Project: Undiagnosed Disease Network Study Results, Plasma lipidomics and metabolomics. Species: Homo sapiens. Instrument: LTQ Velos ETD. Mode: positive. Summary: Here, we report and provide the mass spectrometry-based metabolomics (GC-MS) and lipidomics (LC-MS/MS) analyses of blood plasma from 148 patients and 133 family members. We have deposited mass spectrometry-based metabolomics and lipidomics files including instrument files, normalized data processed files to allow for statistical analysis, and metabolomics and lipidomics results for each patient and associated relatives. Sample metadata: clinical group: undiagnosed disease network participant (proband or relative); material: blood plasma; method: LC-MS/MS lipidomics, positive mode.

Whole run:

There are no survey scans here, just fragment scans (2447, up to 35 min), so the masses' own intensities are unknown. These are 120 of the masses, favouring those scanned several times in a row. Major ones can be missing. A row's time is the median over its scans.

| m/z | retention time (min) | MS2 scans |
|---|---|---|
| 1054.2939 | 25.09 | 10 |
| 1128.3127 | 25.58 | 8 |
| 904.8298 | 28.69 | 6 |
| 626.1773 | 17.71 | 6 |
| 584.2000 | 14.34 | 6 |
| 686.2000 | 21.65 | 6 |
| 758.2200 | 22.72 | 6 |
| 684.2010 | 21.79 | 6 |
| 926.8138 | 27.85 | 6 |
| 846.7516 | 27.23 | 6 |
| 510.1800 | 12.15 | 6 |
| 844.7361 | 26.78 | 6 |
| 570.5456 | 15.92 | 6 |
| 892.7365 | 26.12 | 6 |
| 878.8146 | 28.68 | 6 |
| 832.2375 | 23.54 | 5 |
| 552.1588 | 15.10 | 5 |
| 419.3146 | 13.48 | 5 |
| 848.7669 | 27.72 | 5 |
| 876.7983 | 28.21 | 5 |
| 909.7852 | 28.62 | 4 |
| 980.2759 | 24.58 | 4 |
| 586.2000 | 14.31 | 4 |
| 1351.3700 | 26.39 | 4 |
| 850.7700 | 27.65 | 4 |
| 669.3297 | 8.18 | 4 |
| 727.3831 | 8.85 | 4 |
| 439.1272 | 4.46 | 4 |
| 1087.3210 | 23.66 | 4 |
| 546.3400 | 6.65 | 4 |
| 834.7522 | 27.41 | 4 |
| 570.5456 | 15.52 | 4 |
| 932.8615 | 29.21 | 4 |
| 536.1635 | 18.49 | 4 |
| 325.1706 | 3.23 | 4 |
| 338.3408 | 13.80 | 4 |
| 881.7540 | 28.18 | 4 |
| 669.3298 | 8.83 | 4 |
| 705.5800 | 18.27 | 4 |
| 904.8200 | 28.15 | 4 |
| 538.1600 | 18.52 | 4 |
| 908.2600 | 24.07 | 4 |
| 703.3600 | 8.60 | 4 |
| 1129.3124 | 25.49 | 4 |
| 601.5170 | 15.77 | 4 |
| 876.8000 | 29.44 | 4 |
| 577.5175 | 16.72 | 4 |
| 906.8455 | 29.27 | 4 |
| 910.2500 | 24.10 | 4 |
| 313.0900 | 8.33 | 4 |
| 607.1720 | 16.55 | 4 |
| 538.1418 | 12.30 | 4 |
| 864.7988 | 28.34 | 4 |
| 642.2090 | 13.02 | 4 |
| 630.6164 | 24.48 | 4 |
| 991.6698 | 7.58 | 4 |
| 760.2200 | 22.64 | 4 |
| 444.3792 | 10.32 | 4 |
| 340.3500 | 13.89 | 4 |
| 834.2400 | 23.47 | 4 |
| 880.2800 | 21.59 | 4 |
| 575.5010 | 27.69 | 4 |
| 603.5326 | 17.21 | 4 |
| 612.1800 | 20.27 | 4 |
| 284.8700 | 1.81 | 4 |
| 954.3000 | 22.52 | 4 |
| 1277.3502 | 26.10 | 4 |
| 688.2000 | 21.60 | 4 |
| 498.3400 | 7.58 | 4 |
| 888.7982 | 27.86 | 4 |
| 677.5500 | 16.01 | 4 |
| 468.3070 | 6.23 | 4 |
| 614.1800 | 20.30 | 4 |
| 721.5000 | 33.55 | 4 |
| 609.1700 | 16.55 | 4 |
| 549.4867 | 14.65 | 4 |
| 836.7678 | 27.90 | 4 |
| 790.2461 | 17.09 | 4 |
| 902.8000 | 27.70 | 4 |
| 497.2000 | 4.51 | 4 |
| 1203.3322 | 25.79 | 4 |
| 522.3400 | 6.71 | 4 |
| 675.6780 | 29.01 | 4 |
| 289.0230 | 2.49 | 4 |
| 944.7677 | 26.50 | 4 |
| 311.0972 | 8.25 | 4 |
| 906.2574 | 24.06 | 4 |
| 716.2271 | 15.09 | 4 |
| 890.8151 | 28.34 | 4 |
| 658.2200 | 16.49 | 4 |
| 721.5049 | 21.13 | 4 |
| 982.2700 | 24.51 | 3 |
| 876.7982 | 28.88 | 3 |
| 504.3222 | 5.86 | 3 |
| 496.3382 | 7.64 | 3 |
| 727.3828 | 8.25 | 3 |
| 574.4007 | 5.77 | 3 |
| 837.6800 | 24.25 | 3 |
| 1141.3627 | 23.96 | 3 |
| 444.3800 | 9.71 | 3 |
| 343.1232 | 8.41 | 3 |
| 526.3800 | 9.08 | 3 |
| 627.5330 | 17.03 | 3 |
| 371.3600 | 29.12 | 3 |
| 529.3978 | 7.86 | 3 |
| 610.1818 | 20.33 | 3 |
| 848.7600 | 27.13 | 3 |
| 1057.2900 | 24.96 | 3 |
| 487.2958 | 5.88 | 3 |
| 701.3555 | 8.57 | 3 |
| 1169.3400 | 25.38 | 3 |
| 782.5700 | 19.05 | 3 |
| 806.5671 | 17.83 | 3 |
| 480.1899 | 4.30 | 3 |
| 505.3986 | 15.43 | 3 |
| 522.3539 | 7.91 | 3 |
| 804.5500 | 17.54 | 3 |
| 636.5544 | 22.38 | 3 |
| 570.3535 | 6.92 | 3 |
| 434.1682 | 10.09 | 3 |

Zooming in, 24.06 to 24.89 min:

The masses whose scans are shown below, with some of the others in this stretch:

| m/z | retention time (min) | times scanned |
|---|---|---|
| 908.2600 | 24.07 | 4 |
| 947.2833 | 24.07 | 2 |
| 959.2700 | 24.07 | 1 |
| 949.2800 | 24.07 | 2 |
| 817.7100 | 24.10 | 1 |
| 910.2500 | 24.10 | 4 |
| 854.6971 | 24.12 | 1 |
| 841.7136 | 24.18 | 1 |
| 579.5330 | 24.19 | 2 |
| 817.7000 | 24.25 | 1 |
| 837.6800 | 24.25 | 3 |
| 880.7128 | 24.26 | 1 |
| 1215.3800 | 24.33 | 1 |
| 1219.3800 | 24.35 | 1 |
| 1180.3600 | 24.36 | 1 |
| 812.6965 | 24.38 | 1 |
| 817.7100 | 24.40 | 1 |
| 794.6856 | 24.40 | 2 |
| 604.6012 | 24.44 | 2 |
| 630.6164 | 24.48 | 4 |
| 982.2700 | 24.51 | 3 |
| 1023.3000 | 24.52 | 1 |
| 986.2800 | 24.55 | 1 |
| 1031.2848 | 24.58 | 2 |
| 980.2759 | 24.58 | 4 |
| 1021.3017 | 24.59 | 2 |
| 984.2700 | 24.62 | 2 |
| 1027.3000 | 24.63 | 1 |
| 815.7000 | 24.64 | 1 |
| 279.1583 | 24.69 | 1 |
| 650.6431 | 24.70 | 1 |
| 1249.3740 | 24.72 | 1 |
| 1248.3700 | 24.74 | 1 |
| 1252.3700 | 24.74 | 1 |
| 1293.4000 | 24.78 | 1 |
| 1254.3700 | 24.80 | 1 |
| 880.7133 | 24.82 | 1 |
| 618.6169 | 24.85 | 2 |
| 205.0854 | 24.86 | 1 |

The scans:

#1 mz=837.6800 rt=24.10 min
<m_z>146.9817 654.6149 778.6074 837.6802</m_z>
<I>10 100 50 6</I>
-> Probably SM 42:1;O2, C47H95N2O6P, as [M+Na]+. Confidence 0.83.
Fragment ions: 837.6802 = precursor | 778.6074 = C44H86NNaO6P+ loss of C3H9N | 654.6149 = C42H81NNaO2+ | 146.9817 = C2H5NaO4P+

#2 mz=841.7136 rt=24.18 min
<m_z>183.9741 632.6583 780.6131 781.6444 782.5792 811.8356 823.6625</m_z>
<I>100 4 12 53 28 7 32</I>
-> Best ion formula, uncertain: C49H98N2O6P+. A better scan would help confirm this.

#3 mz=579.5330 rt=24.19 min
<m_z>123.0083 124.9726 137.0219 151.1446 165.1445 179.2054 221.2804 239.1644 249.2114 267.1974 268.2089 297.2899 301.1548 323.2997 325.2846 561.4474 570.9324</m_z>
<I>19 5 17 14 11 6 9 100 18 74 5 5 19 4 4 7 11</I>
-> Best ion formula, uncertain: C37H71O4+.

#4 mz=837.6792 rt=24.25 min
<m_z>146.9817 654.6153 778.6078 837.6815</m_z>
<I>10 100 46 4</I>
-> Probably SM 42:1;O2, C47H95N2O6P, as [M+Na]+. Confidence 0.83.
Fragment ions: 837.6815 = precursor | 778.6078 = C44H86NNaO6P+ loss of C3H9N | 146.9817 = C2H5NaO4P+

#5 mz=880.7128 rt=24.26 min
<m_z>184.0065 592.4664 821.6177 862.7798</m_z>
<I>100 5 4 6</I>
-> Best ion formula, uncertain: C52H99NO7P+. A better scan would help confirm this. Confidence 0.73.

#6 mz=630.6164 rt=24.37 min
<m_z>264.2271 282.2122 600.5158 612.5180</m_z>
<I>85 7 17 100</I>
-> Best ion formula, uncertain: C42H80NO2+. A better scan would help confirm this. Some main peaks are unassigned, so the spectrum may be mixed.

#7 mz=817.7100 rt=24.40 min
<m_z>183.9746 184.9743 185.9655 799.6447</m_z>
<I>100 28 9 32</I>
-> Best ion formula, uncertain: C47H98N2O6P+. A better scan would help confirm this.

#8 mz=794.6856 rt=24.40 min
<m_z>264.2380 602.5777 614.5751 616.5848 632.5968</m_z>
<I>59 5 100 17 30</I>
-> Composition C48H92NO7+; not identified further. A better scan would help confirm this.

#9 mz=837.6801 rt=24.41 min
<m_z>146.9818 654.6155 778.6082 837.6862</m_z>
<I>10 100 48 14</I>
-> Probably SM 42:1;O2, C47H95N2O6P, as [M+Na]+. Confidence 0.83.
Fragment ions: 837.6862 = precursor | 778.6082 = C44H86NNaO6P+ loss of C3H9N | 146.9818 = C2H5NaO4P+

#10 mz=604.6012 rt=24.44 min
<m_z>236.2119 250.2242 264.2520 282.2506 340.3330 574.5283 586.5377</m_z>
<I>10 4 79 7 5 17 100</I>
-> Composition C40H78NO2+; not identified further. A better scan would help confirm this. Some main peaks are unassigned, so the spectrum may be mixed.

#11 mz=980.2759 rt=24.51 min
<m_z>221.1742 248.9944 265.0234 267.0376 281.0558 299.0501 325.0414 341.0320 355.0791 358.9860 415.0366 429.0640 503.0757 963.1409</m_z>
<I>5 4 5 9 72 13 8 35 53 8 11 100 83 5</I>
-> Likely siloxane background ion. A better scan would help confirm this. Confidence 0.93.

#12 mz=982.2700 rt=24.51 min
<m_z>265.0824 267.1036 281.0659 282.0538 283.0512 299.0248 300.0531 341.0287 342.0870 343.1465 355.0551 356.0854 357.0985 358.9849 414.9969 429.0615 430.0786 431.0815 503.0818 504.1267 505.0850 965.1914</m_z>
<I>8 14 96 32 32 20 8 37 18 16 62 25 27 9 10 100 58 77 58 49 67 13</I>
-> Likely siloxane background ion. A better scan would help confirm this. Confidence 0.93.

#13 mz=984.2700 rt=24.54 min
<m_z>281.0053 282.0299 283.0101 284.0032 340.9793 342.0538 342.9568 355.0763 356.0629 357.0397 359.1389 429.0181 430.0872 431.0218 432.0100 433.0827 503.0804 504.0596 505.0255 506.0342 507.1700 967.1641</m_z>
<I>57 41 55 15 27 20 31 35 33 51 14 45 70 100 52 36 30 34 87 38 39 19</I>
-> Likely siloxane background ion. A better scan would help confirm this. Confidence 0.89.

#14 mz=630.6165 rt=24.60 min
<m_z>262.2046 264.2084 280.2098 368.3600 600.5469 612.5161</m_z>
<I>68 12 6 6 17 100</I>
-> Composition C42H80NO2+; not identified further. A better scan would help confirm this. Some main peaks are unassigned, so the spectrum may be mixed.

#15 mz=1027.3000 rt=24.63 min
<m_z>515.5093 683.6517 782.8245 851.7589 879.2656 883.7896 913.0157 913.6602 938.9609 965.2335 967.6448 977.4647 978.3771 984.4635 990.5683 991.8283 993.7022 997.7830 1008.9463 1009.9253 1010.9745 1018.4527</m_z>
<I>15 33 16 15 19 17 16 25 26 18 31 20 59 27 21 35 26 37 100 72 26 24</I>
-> Likely siloxane background ion. A better scan would help confirm this. Confidence 0.93.

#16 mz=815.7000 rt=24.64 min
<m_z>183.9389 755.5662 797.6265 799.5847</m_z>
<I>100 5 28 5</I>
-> Best ion formula, uncertain: C47H96N2O6P+. A better scan would help confirm this. Some main peaks are unassigned, so the spectrum may be mixed.

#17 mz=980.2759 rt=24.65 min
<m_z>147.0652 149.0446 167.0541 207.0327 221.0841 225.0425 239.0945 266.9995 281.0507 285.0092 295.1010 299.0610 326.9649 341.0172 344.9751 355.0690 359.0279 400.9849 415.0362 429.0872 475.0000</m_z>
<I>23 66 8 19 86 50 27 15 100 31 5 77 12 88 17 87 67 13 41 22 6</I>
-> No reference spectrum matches. No confident formula. Fragments with one fitting formula: 149.0446 C5H9O5+, 147.0652 C6H11O4+.

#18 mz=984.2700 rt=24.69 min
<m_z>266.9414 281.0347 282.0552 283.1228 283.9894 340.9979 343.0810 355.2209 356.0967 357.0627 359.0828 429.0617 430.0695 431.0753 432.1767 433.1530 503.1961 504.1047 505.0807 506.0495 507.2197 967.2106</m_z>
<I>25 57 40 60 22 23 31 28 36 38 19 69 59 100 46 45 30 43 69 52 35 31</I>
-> Likely siloxane background ion. A better scan would help confirm this. Confidence 0.93.

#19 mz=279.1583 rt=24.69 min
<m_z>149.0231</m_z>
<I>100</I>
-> Ion C16H23O4+, likely [M+H]+ of C16H22O4; structure open. Confidence 0.88.
Fragment ions: 149.0231 = C8H5O3+
Chance of each structure for C16H22O4 [M+H]+: Dibutyl phthalate, CCCCOC(=O)c1ccccc1C(=O)OCCCC (28%) | Diisobutyl phthalate, CC(C)COC(=O)c1ccccc1C(=O)OCC(C)C (7%) | Octyl hydrogen phthalate, CCCCCCCCOC(=O)c1ccccc1C(=O)O (6%) | not listed (59%)

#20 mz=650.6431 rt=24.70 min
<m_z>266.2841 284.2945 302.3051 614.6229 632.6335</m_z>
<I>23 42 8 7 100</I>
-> A weak lead: Cer 42:1;O2, C42H83NO3, [M+H]+. Confidence 0.67.
Fragment ions: 632.6335 = C42H82NO2+ loss of H2O | 614.6229 = C42H80NO+ loss of 2 H2O | 302.3051 = C18H40NO2+ | 284.2945 = C18H38NO+ | 266.2841 = C18H36N+

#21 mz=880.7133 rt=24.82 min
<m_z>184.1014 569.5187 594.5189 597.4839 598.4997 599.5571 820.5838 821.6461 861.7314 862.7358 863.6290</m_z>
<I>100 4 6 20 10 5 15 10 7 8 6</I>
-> Best ion formula, uncertain: C52H99NO7P+. A better scan would help confirm this. Confidence 0.79.
Fragment ions: 597.4839 = C32H70O7P+

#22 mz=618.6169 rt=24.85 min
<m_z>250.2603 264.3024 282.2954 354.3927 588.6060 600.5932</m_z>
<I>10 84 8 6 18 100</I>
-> Best ion formula, uncertain: C41H80NO2+. A better scan would help confirm this. Some main peaks are unassigned, so the spectrum may be mixed.

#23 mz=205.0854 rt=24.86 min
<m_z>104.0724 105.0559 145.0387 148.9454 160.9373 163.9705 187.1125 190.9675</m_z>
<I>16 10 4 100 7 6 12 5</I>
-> Composition C12H13O3+; not identified further. A better scan would help confirm this. Some main peaks are unassigned, so the spectrum may be mixed.

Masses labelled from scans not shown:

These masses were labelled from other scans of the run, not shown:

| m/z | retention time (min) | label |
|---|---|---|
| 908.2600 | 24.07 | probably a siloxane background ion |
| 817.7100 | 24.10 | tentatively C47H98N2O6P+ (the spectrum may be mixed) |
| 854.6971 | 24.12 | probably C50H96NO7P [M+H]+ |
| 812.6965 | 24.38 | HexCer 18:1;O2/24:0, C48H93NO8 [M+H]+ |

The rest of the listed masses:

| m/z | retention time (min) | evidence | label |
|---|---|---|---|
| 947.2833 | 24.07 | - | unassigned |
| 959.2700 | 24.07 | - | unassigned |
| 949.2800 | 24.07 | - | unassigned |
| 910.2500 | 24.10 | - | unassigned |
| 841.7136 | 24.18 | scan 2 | tentatively C49H98N2O6P+ |
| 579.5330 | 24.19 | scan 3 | tentatively C37H71O4+ |
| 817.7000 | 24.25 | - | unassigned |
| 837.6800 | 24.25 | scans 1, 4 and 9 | likely SM 42:1;O2, C47H95N2O6P [M+Na]+ |
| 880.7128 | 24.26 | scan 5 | tentatively C52H99NO7P+ |
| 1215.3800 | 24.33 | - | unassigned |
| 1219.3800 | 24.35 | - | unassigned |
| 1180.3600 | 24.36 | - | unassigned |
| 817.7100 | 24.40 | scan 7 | tentatively C47H98N2O6P+ |
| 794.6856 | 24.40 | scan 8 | probably C48H92NO7+ |
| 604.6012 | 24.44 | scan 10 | probably C40H78NO2+ (the spectrum may be mixed) |
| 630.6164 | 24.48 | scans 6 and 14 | tentatively C42H80NO2+ (the spectrum may be mixed) |
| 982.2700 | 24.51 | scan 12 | probably a siloxane background ion |
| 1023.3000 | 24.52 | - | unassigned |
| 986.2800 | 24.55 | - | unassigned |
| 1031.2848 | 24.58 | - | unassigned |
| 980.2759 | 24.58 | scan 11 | probably a siloxane background ion |
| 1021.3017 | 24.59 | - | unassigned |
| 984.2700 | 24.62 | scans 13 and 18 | probably a siloxane background ion |
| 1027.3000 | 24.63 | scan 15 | probably a siloxane background ion |
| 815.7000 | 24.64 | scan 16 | tentatively C47H96N2O6P+ (the spectrum may be mixed) |
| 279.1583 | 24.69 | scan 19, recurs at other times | probably C16H22O4 [M+H]+ (perhaps background, or a peak's tail) |
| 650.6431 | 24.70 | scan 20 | tentatively Cer 42:1;O2, C42H83NO3 [M+H]+ |
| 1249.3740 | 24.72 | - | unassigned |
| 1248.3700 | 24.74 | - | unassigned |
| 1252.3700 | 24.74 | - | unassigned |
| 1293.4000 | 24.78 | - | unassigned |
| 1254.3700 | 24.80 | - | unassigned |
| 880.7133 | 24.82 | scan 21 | tentatively C52H99NO7P+ |
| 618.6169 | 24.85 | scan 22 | tentatively C41H80NO2+ (the spectrum may be mixed) |
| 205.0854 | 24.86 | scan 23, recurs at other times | probably C12H13O3+ (the spectrum may be mixed) (perhaps background, or a peak's tail) |